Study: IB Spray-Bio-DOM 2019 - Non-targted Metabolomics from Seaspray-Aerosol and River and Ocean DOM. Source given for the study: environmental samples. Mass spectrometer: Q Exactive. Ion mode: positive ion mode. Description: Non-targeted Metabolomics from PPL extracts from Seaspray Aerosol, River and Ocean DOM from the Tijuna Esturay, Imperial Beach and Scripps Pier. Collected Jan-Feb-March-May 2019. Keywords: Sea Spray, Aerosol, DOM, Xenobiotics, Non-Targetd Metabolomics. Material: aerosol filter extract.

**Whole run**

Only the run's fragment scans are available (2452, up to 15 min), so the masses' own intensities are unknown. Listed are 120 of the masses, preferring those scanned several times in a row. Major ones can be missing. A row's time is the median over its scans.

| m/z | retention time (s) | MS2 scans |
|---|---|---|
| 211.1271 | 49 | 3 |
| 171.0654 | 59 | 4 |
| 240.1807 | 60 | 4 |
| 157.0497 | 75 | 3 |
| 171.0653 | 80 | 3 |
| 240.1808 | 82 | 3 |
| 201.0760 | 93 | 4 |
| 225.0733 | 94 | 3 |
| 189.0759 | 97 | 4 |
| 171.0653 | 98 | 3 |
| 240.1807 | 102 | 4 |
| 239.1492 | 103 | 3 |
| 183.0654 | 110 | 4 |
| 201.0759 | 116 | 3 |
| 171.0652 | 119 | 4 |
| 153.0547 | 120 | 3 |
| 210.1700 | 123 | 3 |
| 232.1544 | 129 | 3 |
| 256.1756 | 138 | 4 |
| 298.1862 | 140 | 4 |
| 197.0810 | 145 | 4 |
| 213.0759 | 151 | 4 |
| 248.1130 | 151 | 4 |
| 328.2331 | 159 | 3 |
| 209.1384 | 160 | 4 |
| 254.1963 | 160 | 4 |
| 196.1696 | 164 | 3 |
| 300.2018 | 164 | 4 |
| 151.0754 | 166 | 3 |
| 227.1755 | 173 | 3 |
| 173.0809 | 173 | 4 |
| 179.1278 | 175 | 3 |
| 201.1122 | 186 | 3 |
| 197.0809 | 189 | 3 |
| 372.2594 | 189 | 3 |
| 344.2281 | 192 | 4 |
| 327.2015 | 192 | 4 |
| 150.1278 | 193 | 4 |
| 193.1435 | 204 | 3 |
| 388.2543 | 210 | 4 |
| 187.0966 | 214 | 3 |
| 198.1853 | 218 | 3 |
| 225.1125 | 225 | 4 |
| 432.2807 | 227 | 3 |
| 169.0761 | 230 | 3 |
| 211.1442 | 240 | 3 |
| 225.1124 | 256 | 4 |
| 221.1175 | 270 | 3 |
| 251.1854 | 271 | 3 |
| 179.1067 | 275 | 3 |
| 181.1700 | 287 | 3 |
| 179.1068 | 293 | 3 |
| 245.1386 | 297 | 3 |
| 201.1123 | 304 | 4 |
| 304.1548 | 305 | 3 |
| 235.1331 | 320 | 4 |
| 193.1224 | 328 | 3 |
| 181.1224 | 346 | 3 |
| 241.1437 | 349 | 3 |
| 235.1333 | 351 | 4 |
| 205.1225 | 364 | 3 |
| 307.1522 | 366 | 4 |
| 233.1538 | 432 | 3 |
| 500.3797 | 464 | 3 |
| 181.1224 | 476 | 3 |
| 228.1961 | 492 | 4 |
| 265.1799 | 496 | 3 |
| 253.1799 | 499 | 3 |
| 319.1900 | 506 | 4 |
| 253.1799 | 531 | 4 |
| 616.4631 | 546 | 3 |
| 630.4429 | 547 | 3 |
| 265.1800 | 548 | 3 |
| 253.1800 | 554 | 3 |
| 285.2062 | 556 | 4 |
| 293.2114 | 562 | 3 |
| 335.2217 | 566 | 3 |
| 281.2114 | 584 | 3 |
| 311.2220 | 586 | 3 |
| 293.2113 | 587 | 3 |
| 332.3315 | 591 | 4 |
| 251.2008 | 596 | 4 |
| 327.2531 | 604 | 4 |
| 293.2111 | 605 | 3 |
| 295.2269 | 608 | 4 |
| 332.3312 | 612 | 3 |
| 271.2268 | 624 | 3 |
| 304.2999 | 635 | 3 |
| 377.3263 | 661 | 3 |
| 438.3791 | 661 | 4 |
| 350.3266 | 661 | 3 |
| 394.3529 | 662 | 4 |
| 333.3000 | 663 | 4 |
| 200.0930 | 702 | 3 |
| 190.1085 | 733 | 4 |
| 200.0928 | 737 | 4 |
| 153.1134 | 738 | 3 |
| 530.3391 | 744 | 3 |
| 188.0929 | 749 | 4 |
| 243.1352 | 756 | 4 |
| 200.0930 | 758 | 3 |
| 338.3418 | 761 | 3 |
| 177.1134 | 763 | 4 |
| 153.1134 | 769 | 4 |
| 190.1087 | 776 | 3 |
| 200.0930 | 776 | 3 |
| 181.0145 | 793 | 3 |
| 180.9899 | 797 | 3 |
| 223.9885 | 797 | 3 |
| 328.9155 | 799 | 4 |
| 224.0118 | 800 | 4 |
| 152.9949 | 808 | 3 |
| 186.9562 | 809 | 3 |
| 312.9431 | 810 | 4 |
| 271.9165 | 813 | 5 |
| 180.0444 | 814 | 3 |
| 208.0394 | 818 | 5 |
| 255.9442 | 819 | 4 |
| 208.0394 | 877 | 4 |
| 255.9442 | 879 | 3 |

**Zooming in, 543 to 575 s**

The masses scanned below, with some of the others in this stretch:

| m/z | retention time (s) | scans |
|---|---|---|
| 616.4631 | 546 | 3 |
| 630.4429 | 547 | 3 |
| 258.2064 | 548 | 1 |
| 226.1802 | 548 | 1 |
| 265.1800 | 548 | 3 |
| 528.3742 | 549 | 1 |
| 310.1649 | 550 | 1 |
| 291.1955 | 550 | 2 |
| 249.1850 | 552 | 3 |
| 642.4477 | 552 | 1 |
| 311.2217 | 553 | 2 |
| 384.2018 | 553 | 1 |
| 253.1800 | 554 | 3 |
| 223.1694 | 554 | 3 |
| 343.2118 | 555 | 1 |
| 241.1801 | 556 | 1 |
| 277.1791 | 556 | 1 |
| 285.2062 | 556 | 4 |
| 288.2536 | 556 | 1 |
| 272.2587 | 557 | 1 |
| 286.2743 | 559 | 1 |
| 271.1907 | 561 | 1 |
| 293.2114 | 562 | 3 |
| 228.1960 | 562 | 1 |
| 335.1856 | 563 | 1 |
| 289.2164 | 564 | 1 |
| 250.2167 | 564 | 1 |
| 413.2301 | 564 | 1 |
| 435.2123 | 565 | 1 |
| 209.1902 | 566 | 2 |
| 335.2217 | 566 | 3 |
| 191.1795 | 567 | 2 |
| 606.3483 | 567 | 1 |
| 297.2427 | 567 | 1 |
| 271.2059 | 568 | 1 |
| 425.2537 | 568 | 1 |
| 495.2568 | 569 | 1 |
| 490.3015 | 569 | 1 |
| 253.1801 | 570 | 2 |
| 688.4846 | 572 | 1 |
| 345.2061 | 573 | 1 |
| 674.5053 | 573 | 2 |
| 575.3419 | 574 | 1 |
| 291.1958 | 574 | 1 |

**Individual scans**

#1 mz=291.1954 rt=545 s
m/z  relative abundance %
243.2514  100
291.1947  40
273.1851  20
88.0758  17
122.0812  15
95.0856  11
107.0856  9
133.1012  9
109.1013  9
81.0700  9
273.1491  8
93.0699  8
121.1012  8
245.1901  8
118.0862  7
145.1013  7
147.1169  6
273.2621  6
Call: Ion formula C18H27O3+; adduct and structure open. A better scan would help confirm this.

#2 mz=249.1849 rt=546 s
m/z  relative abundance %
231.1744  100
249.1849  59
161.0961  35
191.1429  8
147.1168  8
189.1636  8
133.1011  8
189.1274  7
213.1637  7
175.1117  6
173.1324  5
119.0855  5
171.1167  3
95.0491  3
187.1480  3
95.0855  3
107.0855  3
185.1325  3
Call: Ion formula C16H25O2+; adduct and structure open.
Fragment ions:
119.0855: C9H11+ (loss of C7H14O2)
147.1168: C11H15+ (loss of C5H10O2)
161.0961: C11H13O+ (loss of C5H12O)
173.1324: C13H17+ (loss of C3H8O2)
175.1117: C12H15O+ (loss of C4H10O)
189.1274: C13H17O+ (loss of C3H8O)
189.1636: C14H21+ (loss of C2H4O2)
191.1429: C13H19O+ (loss of C3H6O)
213.1637: C16H21+ (loss of 2 H2O)
231.1744: C16H23O+ (loss of H2O)
249.1849: C16H25O2+ precursor

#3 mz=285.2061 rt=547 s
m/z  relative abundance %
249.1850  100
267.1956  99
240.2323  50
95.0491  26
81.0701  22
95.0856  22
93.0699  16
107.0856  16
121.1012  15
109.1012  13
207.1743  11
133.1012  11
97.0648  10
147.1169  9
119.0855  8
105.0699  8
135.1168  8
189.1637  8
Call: Ion formula C16H29O4+; adduct and structure open.
Fragment ions:
81.0701: C6H9+
93.0699: C7H9+ (loss of C9H20O4)
95.0491: C6H7O+ (loss of C10H22O3)
95.0856: C7H11+ (loss of C9H18O4)
97.0648: C6H9O+ (loss of C10H20O3)
105.0699: C8H9+
107.0856: C8H11+ (loss of C8H18O4)
109.1012: C8H13+ (loss of C8H16O4)
119.0855: C9H11+
135.1168: C10H15+ (loss of C6H14O4)
147.1169: C11H15+
189.1637: C14H21+
207.1743: C14H23O+ (loss of C2H6O3)
249.1850: C16H25O2+ (loss of 2 H2O)
267.1956: C16H27O3+ (loss of H2O)

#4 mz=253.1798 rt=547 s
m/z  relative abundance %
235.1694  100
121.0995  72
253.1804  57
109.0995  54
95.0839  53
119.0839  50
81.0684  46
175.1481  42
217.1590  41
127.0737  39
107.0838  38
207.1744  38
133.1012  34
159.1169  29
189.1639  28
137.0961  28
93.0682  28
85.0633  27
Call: Ion formula C15H25O3+; adduct and structure open. A better scan would help confirm this.

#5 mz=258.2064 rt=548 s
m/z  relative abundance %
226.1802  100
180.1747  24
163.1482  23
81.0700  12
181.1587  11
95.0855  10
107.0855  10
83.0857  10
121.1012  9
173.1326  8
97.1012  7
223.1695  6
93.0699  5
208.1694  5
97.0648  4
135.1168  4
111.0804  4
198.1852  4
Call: Ion formula C14H28NO3+; adduct and structure open.
Fragment ions:
81.0700: C6H9+ (loss of C8H19NO3)
83.0857: C6H11+ (loss of C8H17NO3)
93.0699: C7H9+
95.0855: C7H11+ (loss of C7H17NO3)
97.0648: C6H9O+ (loss of C8H19NO2)
97.1012: C7H13+ (loss of C7H15NO3)
107.0855: C8H11+
111.0804: C7H11O+ (loss of C7H17NO2)
135.1168: C10H15+
163.1482: C12H19+
173.1326: C13H17+
180.1747: C12H22N+ (loss of C2H6O3)
181.1587: C12H21O+ (loss of C2H7NO2)
198.1852: C12H24NO+ (loss of C2H4O2)
208.1694: C13H22NO+
223.1695: C14H23O2+ (loss of H2O + NH3)
226.1802: C13H24NO2+ (loss of CH4O)

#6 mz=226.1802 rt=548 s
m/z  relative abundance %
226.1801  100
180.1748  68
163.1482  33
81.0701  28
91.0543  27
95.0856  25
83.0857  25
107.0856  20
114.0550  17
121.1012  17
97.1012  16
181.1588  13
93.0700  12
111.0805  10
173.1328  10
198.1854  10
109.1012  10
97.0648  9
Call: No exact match. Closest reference: Brassylic acid, O=C(O)CCCCCCCCCCCC(=O)O ([M+H-H2O]+ 227.1642), shifted by -0.9840 (+HN -O). Ion formula C13H24NO2+. The formula is firmer than the structure.
Fragment ions:
81.0701: C6H9+ (loss of C7H15NO2)
83.0857: C6H11+ (loss of C7H13NO2)
91.0543: C7H7+
93.0700: C7H9+ (loss of C6H15NO2)
95.0856: C7H11+ (loss of C6H13NO2)
97.0648: C6H9O+ (loss of C7H15NO)
97.1012: C7H13+ (loss of C6H11NO2)
107.0856: C8H11+ (loss of C5H13NO2)
109.1012: C8H13+ (loss of C5H11NO2)
111.0805: C7H11O+ (loss of C6H13NO)
163.1482: C12H19+ (loss of CH5NO2)
173.1328: C13H17+ (loss of 2 H2O + NH3)
180.1748: C12H22N+ (loss of CH2O2)
181.1588: C12H21O+ (loss of CH3NO)
226.1801: C13H24NO2+ precursor

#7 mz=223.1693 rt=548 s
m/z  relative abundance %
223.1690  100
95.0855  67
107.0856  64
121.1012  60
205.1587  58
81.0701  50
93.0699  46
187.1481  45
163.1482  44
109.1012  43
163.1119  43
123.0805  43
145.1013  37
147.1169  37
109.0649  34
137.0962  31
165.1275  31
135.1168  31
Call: Ion formula C14H23O2+; adduct and structure open.
Fragment ions:
81.0701: C6H9+ (loss of C8H14O2)
93.0699: C7H9+ (loss of C7H14O2)
95.0855: C7H11+ (loss of C7H12O2)
107.0856: C8H11+ (loss of C6H12O2)
109.0649: C7H9O+ (loss of C7H14O)
109.1012: C8H13+ (loss of C6H10O2)
135.1168: C10H15+ (loss of C4H8O2)
137.0962: C9H13O+ (loss of C5H10O)
145.1013: C11H13+
147.1169: C11H15+ (loss of C3H8O2)
163.1119: C11H15O+ (loss of C3H8O)
163.1482: C12H19+ (loss of C2H4O2)
165.1275: C11H17O+ (loss of C3H6O)
187.1481: C14H19+ (loss of 2 H2O)
205.1587: C14H21O+ (loss of H2O)
223.1690: C14H23O2+ precursor

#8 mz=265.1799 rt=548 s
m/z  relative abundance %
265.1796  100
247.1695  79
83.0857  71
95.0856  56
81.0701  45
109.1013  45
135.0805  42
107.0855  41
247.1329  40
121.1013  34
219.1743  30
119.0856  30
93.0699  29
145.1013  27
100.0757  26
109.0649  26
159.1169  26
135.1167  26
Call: Ion formula C16H25O3+; adduct and structure open.
Fragment ions:
81.0701: C6H9+ (loss of C10H16O3)
83.0857: C6H11+ (loss of C10H14O3)
93.0699: C7H9+ (loss of C9H16O3)
95.0856: C7H11+ (loss of C9H14O3)
107.0855: C8H11+ (loss of C8H14O3)
109.0649: C7H9O+ (loss of C9H16O2)
109.1013: C8H13+ (loss of C8H12O3)
119.0856: C9H11+ (loss of C7H14O3)
135.1167: C10H15+ (loss of C6H10O3)
145.1013: C11H13+ (loss of C5H12O3)
159.1169: C12H15+ (loss of C4H10O3)
219.1743: C15H23O+ (loss of CH2O2)
247.1695: C16H23O2+ (loss of H2O)
265.1796: C16H25O3+ precursor

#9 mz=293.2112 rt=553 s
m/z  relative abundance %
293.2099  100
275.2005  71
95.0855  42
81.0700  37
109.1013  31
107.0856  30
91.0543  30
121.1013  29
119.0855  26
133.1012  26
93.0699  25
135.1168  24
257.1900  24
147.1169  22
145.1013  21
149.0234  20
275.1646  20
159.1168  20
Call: Ion formula C18H29O3+; adduct and structure open.
Fragment ions:
81.0700: C6H9+
91.0543: C7H7+
93.0699: C7H9+
95.0855: C7H11+ (loss of C11H18O3)
107.0856: C8H11+ (loss of C10H18O3)
109.1013: C8H13+ (loss of C10H16O3)
119.0855: C9H11+ (loss of C9H18O3)
135.1168: C10H15+ (loss of C8H14O3)
145.1013: C11H13+ (loss of C7H16O3)
147.1169: C11H15+ (loss of C7H14O3)
159.1168: C12H15+ (loss of C6H14O3)
257.1900: C18H25O+ (loss of 2 H2O)
275.2005: C18H27O2+ (loss of H2O)
293.2099: C18H29O3+ precursor

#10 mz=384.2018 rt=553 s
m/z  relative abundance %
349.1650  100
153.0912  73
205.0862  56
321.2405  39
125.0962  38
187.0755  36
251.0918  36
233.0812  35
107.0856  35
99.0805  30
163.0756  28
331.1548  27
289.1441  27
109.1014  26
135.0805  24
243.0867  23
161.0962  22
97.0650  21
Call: Ion C19H30NO7+, likely [M+NH4]+ of C19H26O7; structure open.
Fragment ions:
97.0650: C6H9O+
99.0805: C6H11O+
107.0856: C8H11+
109.1014: C8H13+
125.0962: C8H13O+
153.0912: C9H13O2+
161.0962: C11H13O+
163.0756: C10H11O2+
187.0755: C12H11O2+
205.0862: C12H13O3+ (loss of C7H17NO4)
243.0867: C11H15O6+ (loss of C8H15NO)
251.0918: C13H15O5+ (loss of C6H15NO2)
289.1441: C17H21O4+
331.1548: C19H23O5+ (loss of 2 H2O + NH3)
349.1650: C19H25O6+ (loss of H2O + NH3)

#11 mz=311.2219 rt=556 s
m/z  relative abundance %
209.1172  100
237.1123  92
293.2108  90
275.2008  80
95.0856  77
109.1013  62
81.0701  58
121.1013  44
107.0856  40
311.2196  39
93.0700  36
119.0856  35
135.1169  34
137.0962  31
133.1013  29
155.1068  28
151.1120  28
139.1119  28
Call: Ion formula C18H31O4+; adduct and structure open.
Fragment ions:
81.0701: C6H9+
93.0700: C7H9+
95.0856: C7H11+
107.0856: C8H11+
109.1013: C8H13+
119.0856: C9H11+ (loss of C9H20O4)
135.1169: C10H15+ (loss of C8H16O4)
137.0962: C9H13O+ (loss of C9H18O3)
139.1119: C9H15O+ (loss of C9H16O3)
151.1120: C10H15O+ (loss of C8H16O3)
155.1068: C9H15O2+ (loss of C9H16O2)
209.1172: C12H17O3+ (loss of C6H14O)
275.2008: C18H27O2+ (loss of 2 H2O)
293.2108: C18H29O3+ (loss of H2O)
311.2196: C18H31O4+ precursor

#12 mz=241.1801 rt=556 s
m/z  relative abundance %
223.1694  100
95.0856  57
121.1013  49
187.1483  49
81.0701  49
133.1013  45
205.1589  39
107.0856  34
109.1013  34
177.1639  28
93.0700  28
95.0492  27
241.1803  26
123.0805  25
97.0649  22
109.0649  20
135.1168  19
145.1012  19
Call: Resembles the [M+H-H2O]+ spectrum of FA 18:2;O3 (m/z 311.2217); the precursor differs by -C4H6O. Ion formula C14H25O3+. The link is tentative.
Fragment ions:
81.0701: C6H9+ (loss of C8H16O3)
93.0700: C7H9+ (loss of C7H16O3)
95.0492: C6H7O+ (loss of C8H18O2)
95.0856: C7H11+ (loss of C7H14O3)
97.0649: C6H9O+ (loss of C8H16O2)
107.0856: C8H11+ (loss of C6H14O3)
109.0649: C7H9O+ (loss of C7H16O2)
109.1013: C8H13+ (loss of C6H12O3)
135.1168: C10H15+ (loss of C4H10O3)
145.1012: C11H13+
187.1483: C14H19+ (loss of 3 H2O)
205.1589: C14H21O+ (loss of 2 H2O)
223.1694: C14H23O2+ (loss of H2O)
241.1803: C14H25O3+ precursor

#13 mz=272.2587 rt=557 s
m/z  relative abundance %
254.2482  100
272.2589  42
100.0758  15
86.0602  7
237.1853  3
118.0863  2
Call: Ion C16H34NO2+, likely [M+H]+ of C16H33NO2; structure open.
Fragment ions:
86.0602: C4H8NO+ (loss of C12H26O)
100.0758: C5H10NO+ (loss of C11H24O)
254.2482: C16H32NO+ (loss of H2O)
272.2589: C16H34NO2+ precursor
Possible structures for C16H33NO2 [M+H]+ (probability):
CCCCCCCCCCCCN1CCOC(O)C1 (in silico), p=0.11
none of these, p=0.89

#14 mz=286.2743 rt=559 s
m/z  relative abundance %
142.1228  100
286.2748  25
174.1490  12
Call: Ion formula C17H36NO2+; adduct and structure open.
Fragment ions:
142.1228: C8H16NO+ (loss of C9H20O)
174.1490: C9H20NO2+ (loss of C8H16)
286.2748: C17H36NO2+ precursor

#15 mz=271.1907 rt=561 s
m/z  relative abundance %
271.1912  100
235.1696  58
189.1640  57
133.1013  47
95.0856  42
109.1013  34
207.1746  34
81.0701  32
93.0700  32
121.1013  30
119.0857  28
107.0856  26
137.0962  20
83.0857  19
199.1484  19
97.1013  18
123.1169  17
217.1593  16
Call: Ion C15H27O4+, likely [M+H]+ of C15H26O4; structure open. Likely class: Fatty Acyls.
Fragment ions:
81.0701: C6H9+ (loss of C9H18O4)
83.0857: C6H11+ (loss of C9H16O4)
93.0700: C7H9+ (loss of C8H18O4)
95.0856: C7H11+ (loss of C8H16O4)
97.1013: C7H13+ (loss of C8H14O4)
107.0856: C8H11+ (loss of C7H16O4)
109.1013: C8H13+ (loss of C7H14O4)
119.0857: C9H11+
123.1169: C9H15+ (loss of C6H12O4)
137.0962: C9H13O+ (loss of C6H14O3)
189.1640: C14H21+
199.1484: C15H19+
207.1746: C14H23O+ (loss of CH2O2 + H2O)
217.1593: C15H21O+ (loss of 3 H2O)
235.1696: C15H23O2+ (loss of 2 H2O)
271.1912: C15H27O4+ precursor

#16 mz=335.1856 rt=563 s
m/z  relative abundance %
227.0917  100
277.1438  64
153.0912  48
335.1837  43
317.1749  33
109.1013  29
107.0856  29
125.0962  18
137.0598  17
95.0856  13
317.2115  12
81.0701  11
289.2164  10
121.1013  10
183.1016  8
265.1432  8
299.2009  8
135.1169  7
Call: Ion formula C19H27O5+; adduct and structure open.
Fragment ions:
81.0701: C6H9+
95.0856: C7H11+
107.0856: C8H11+
109.1013: C8H13+
125.0962: C8H13O+
135.1169: C10H15+
137.0598: C8H9O2+ (loss of C11H18O3)
153.0912: C9H13O2+ (loss of C10H14O3)
183.1016: C10H15O3+ (loss of C9H12O2)
227.0917: C11H15O5+ (loss of C8H12)
265.1432: C15H21O4+ (loss of C4H6O)
277.1438: C16H21O4+ (loss of C3H6O)
317.1749: C19H25O4+ (loss of H2O)
335.1837: C19H27O5+ precursor

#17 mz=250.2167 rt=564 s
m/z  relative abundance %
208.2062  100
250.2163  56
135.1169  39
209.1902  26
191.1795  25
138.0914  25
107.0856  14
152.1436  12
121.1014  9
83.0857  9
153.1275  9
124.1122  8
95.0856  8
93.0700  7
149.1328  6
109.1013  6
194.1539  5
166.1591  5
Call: Ion formula C16H28NO+; adduct and structure open.
Fragment ions:
83.0857: C6H11+ (loss of C10H17NO)
93.0700: C7H9+ (loss of C9H19NO)
95.0856: C7H11+ (loss of C9H17NO)
107.0856: C8H11+ (loss of C8H17NO)
109.1013: C8H13+ (loss of C8H15NO)
124.1122: C8H14N+ (loss of C8H14O)
135.1169: C10H15+ (loss of C6H13NO)
138.0914: C8H12NO+ (loss of C8H16)
149.1328: C11H17+ (loss of C5H11NO)
152.1436: C10H18N+ (loss of C6H10O)
153.1275: C10H17O+ (loss of C6H11N)
166.1591: C11H20N+ (loss of C5H8O)
191.1795: C14H23+ (loss of C2H5NO)
194.1539: C12H20NO+ (loss of C4H8)
208.2062: C14H26N+ (loss of C2H2O)
209.1902: C14H25O+ (loss of C2H3N)
250.2163: C16H28NO+ precursor

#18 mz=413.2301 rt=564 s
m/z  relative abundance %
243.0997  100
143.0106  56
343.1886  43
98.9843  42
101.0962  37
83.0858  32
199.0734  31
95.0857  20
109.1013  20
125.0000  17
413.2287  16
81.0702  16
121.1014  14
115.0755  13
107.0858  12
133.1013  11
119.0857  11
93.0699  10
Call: Ion C18H38O8P+, likely [M+H]+ of C18H37O8P; structure open. Likely class: Organic phosphoric acids and derivatives.
Fragment ions:
81.0702: C6H9+
83.0858: C6H11+
93.0699: C7H9+
95.0857: C7H11+
98.9843: H4O4P+
101.0962: C6H13O+
107.0858: C8H11+
109.1013: C8H13+
115.0755: C6H11O2+
119.0857: C9H11+
125.0000: C2H6O4P+
143.0106: C2H8O5P+
199.0734: C6H16O5P+
243.0997: C8H20O6P+ (loss of C10H18O2)
343.1886: C14H32O7P+ (loss of C4H6O)
413.2287: C18H38O8P+ precursor

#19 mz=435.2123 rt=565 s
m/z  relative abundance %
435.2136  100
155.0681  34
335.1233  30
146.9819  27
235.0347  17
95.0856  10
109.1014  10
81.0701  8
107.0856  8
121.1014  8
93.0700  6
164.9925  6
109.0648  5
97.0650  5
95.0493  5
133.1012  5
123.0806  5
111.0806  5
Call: Comes out with scan 18, and together they fit one molecule, C18H37O8P, as [M+H]+ there and [M+Na]+ here. [M+Na]+ of C18H37O8P; a weak lead is bis(2-butoxyethyl) 2-(4-oxobutoxy)ethyl phosphate, CCCCOCCOP(=O)(OCCOCCCC)OCCOCCCC=O or something close to it.
Fragment ions:
81.0701: C6H9+
93.0700: C7H9+
95.0493: C6H7O+
95.0856: C7H11+
97.0650: C6H9O+
107.0856: C8H11+
109.0648: C7H9O+
109.1014: C8H13+
111.0806: C7H11O+
146.9819: C2H5NaO4P+
155.0681: C6H12NaO3+
164.9925: C2H7NaO5P+
235.0347: C6H13NaO6P+
335.1233: C12H25NaO7P+ (loss of C6H12O)
435.2136: C18H37NaO8P+ precursor
Possible structures for C18H37O8P [M+Na]+ (probability):
bis(2-butoxyethyl) 2-(4-oxobutoxy)ethyl phosphate, CCCCOCCOP(=O)(OCCOCCCC)OCCOCCCC=O, p=0.43
none of these, p=0.57

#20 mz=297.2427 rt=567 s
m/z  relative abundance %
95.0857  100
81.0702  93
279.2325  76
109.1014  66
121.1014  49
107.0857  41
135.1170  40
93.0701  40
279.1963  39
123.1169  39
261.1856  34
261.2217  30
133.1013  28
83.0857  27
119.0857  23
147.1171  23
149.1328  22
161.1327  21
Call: Ion formula C18H33O3+; adduct and structure open.
Fragment ions:
81.0702: C6H9+
83.0857: C6H11+
93.0701: C7H9+
95.0857: C7H11+
107.0857: C8H11+ (loss of C10H22O3)
109.1014: C8H13+ (loss of C10H20O3)
119.0857: C9H11+
123.1169: C9H15+ (loss of C9H18O3)
135.1170: C10H15+ (loss of C8H18O3)
147.1171: C11H15+
149.1328: C11H17+ (loss of C7H16O3)
161.1327: C12H17+
261.2217: C18H29O+ (loss of 2 H2O)
279.2325: C18H31O2+ (loss of H2O)

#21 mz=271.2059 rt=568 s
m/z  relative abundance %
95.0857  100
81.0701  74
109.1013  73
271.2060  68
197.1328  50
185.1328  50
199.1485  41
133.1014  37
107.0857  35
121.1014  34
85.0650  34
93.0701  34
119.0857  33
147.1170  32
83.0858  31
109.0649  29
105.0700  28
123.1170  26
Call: Ion formula C19H27O+; adduct and structure open.
Fragment ions:
81.0701: C6H9+ (loss of C13H18O)
83.0858: C6H11+ (loss of C13H16O)
85.0650: C5H9O+ (loss of C14H18)
93.0701: C7H9+ (loss of C12H18O)
95.0857: C7H11+ (loss of C12H16O)
105.0700: C8H9+ (loss of C11H18O)
107.0857: C8H11+ (loss of C11H16O)
109.0649: C7H9O+ (loss of C12H18)
109.1013: C8H13+ (loss of C11H14O)
119.0857: C9H11+ (loss of C10H16O)
123.1170: C9H15+ (loss of C10H12O)
147.1170: C11H15+ (loss of C8H12O)
185.1328: C14H17+ (loss of C5H10O)
197.1328: C15H17+ (loss of C4H10O)
199.1485: C15H19+ (loss of C4H8O)
271.2060: C19H27O+ precursor

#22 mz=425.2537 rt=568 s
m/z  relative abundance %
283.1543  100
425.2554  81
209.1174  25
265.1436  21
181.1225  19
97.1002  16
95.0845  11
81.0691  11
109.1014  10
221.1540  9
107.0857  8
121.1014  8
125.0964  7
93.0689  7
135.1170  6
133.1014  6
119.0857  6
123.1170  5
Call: Best ion formula, uncertain: C23H37O7+.
Fragment ions:
81.0691: C6H9+
107.0857: C8H11+
109.1014: C8H13+
119.0857: C9H11+
123.1170: C9H15+
125.0964: C8H13O+
135.1170: C10H15+
181.1225: C11H17O2+
209.1174: C12H17O3+
221.1540: C14H21O2+
265.1436: C15H21O4+ (loss of C8H16O3)
283.1543: C15H23O5+ (loss of C8H14O2)
425.2554: C23H37O7+ precursor

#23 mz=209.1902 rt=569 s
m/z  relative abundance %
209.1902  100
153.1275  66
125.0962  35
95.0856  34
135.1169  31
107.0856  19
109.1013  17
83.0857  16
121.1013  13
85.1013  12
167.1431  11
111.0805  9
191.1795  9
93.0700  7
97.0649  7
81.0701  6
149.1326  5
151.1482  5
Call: Ion formula C14H25O+; adduct and structure open.
Fragment ions:
81.0701: C6H9+ (loss of C8H16O)
83.0857: C6H11+ (loss of C8H14O)
85.1013: C6H13+ (loss of C8H12O)
93.0700: C7H9+ (loss of C7H16O)
95.0856: C7H11+ (loss of C7H14O)
97.0649: C6H9O+ (loss of C8H16)
107.0856: C8H11+ (loss of C6H14O)
109.1013: C8H13+ (loss of C6H12O)
111.0805: C7H11O+ (loss of C7H14)
125.0962: C8H13O+ (loss of C6H12)
135.1169: C10H15+ (loss of C4H10O)
149.1326: C11H17+ (loss of C3H8O)
151.1482: C11H19+ (loss of C3H6O)
153.1275: C10H17O+ (loss of C4H8)
167.1431: C11H19O+ (loss of C3H6)
191.1795: C14H23+ (loss of H2O)
209.1902: C14H25O+ precursor

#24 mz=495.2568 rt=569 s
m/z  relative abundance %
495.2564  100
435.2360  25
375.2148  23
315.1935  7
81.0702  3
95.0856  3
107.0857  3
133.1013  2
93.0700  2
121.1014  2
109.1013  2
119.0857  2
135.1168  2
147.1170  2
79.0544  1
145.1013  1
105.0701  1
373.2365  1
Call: Ion C24H40NaO9+, likely [M+Na]+ of C24H40O9; structure open.
Fragment ions:
79.0544: C6H7+
81.0702: C6H9+
93.0700: C7H9+
95.0856: C7H11+
105.0701: C8H9+
107.0857: C8H11+
109.1013: C8H13+
119.0857: C9H11+
135.1168: C10H15+
145.1013: C11H13+
147.1170: C11H15+
315.1935: C18H28NaO3+ (loss of C6H12O6)
375.2148: C20H32NaO5+ (loss of C4H8O4)
435.2360: C22H36NaO7+ (loss of C2H4O2)
495.2564: C24H40NaO9+ precursor

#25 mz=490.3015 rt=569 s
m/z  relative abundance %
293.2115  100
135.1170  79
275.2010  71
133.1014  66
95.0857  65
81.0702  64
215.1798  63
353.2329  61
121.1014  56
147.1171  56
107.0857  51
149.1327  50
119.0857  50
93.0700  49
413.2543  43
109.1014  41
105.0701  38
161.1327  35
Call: Elutes with scan 24, and the two masses fit one molecule, C24H40O9, as [M+Na]+ there and [M+NH4]+ here. That would make the ion C24H44NO9+.
Fragment ions:
81.0702: C6H9+
93.0700: C7H9+
95.0857: C7H11+
105.0701: C8H9+
107.0857: C8H11+
109.1014: C8H13+
119.0857: C9H11+
135.1170: C10H15+
147.1171: C11H15+
149.1327: C11H17+
161.1327: C12H17+
215.1798: C16H23+
293.2115: C18H29O3+ (loss of C6H15NO6)
353.2329: C20H33O5+ (loss of C4H11NO4)
413.2543: C22H37O7+ (loss of C2H7NO2)

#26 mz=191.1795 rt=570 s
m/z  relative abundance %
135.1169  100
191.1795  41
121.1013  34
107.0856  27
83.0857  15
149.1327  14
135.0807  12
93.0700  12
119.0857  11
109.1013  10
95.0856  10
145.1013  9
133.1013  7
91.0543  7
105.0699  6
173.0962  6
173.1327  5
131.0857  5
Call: Ion formula C14H23+; adduct and structure open.
Fragment ions:
83.0857: C6H11+ (loss of C8H12)
91.0543: C7H7+ (loss of C7H16)
93.0700: C7H9+ (loss of C7H14)
95.0856: C7H11+ (loss of C7H12)
105.0699: C8H9+ (loss of C6H14)
107.0856: C8H11+ (loss of C6H12)
109.1013: C8H13+ (loss of C6H10)
119.0857: C9H11+ (loss of C5H12)
135.1169: C10H15+ (loss of C4H8)
149.1327: C11H17+ (loss of C3H6)
191.1795: C14H23+ precursor

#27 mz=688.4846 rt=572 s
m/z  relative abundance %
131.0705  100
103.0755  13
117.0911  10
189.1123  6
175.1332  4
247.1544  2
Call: Ion C33H70NO13+, likely [M+NH4]+ of C33H66O13; structure open.
Fragment ions:
103.0755: C5H11O2+
117.0911: C6H13O2+
131.0705: C6H11O3+
189.1123: C9H17O4+
Possible structures for C33H66O13 [M+NH4]+ (probability):
CC(O)COC(C)COC(C)COC(C)COC(C)COC(C)COC(C)COC(C)COC(C)COC(C)COC(C)C(=O)O (in silico), p=0.12
CC(O)COC(C)COC(C)COC(C)COC(C)COC(C)COC(C)COC(C)COC(C)COC(C)COCCC(=O)O, p=0.06
none of these, p=0.82

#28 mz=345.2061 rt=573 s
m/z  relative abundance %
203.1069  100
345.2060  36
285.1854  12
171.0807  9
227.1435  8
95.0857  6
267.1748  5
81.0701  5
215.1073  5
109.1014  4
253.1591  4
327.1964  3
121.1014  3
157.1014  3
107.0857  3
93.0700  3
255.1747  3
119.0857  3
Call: Ion formula C21H29O4+; adduct and structure open.
Fragment ions:
81.0701: C6H9+
95.0857: C7H11+
109.1014: C8H13+
171.0807: C12H11O+ (loss of C9H18O3)
203.1069: C13H15O2+ (loss of C8H14O2)
215.1073: C14H15O2+ (loss of C7H14O2)
227.1435: C16H19O+ (loss of C5H10O3)
267.1748: C19H23O+ (loss of C2H6O3)
285.1854: C19H25O2+ (loss of C2H4O2)
345.2060: C21H29O4+ precursor

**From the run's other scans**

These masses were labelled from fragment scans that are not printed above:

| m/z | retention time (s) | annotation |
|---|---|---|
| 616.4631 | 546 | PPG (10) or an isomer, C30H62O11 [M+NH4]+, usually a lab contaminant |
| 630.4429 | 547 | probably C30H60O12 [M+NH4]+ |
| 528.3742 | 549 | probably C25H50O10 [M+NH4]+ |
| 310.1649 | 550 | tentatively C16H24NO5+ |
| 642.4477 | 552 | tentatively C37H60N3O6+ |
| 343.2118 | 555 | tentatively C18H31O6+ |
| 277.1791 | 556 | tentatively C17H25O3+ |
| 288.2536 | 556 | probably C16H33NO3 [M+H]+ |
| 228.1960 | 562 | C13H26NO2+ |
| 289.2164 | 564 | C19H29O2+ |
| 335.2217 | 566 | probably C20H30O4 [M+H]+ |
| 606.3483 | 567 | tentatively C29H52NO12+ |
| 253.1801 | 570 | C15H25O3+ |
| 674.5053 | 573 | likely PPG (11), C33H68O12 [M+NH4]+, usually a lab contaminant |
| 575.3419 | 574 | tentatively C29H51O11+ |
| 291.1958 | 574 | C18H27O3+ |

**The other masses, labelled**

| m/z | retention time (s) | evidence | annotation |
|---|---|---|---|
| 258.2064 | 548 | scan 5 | C14H28NO3+ |
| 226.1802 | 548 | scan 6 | C13H24NO2+ |
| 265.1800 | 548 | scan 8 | C16H25O3+ |
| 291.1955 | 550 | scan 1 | probably C18H27O3+ |
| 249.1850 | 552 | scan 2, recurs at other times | C16H25O2+ (perhaps background, or a peak's tail) |
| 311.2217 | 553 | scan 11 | C18H31O4+ |
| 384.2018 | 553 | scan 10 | probably C19H26O7 [M+NH4]+ |
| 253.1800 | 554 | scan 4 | probably C15H25O3+ |
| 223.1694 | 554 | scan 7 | C14H23O2+ |
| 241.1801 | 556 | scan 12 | C14H25O3+ |
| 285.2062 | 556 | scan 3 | C16H29O4+ |
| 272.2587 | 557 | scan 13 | probably C16H33NO2 [M+H]+ |
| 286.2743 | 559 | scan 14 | C17H36NO2+ |
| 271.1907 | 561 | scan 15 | probably C15H26O4 [M+H]+ |
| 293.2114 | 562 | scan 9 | C18H29O3+ |
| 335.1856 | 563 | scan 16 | C19H27O5+ |
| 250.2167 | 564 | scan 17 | C16H28NO+ |
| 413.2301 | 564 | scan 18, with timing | probably [M+H]+ of the molecule that gives 435.2123 (C18H37O8P), usually a lab contaminant |
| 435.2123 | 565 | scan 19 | tentatively bis(2-butoxyethyl) 2-(4-oxobutoxy)ethyl phosphate or an isomer, C18H37O8P [M+Na]+, usually a lab contaminant |
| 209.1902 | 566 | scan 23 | C14H25O+ |
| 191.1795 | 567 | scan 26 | C14H23+ |
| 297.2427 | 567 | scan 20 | C18H33O3+ |
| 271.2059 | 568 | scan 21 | C19H27O+ |
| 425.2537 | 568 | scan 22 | tentatively C23H37O7+ |
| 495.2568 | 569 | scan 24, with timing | probably [M+Na]+ of the molecule that gives 490.3015 (C24H40O9) |
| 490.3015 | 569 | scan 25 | probably C24H40O9 [M+NH4]+ |
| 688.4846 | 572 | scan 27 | probably C33H66O13 [M+NH4]+ |
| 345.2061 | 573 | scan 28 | C21H29O4+ |

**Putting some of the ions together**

- At 565 s, 2 masses probably come from one molecule, tentatively bis(2-butoxyethyl) 2-(4-oxobutoxy)ethyl phosphate or an isomer (C18H37O8P), usually a lab contaminant: 435.2123 [M+Na]+ and 413.2301 [M+H]+.
- At 569 s, 2 masses probably come from one molecule, C24H40O9: 490.3015 [M+NH4]+ and 495.2568 [M+Na]+.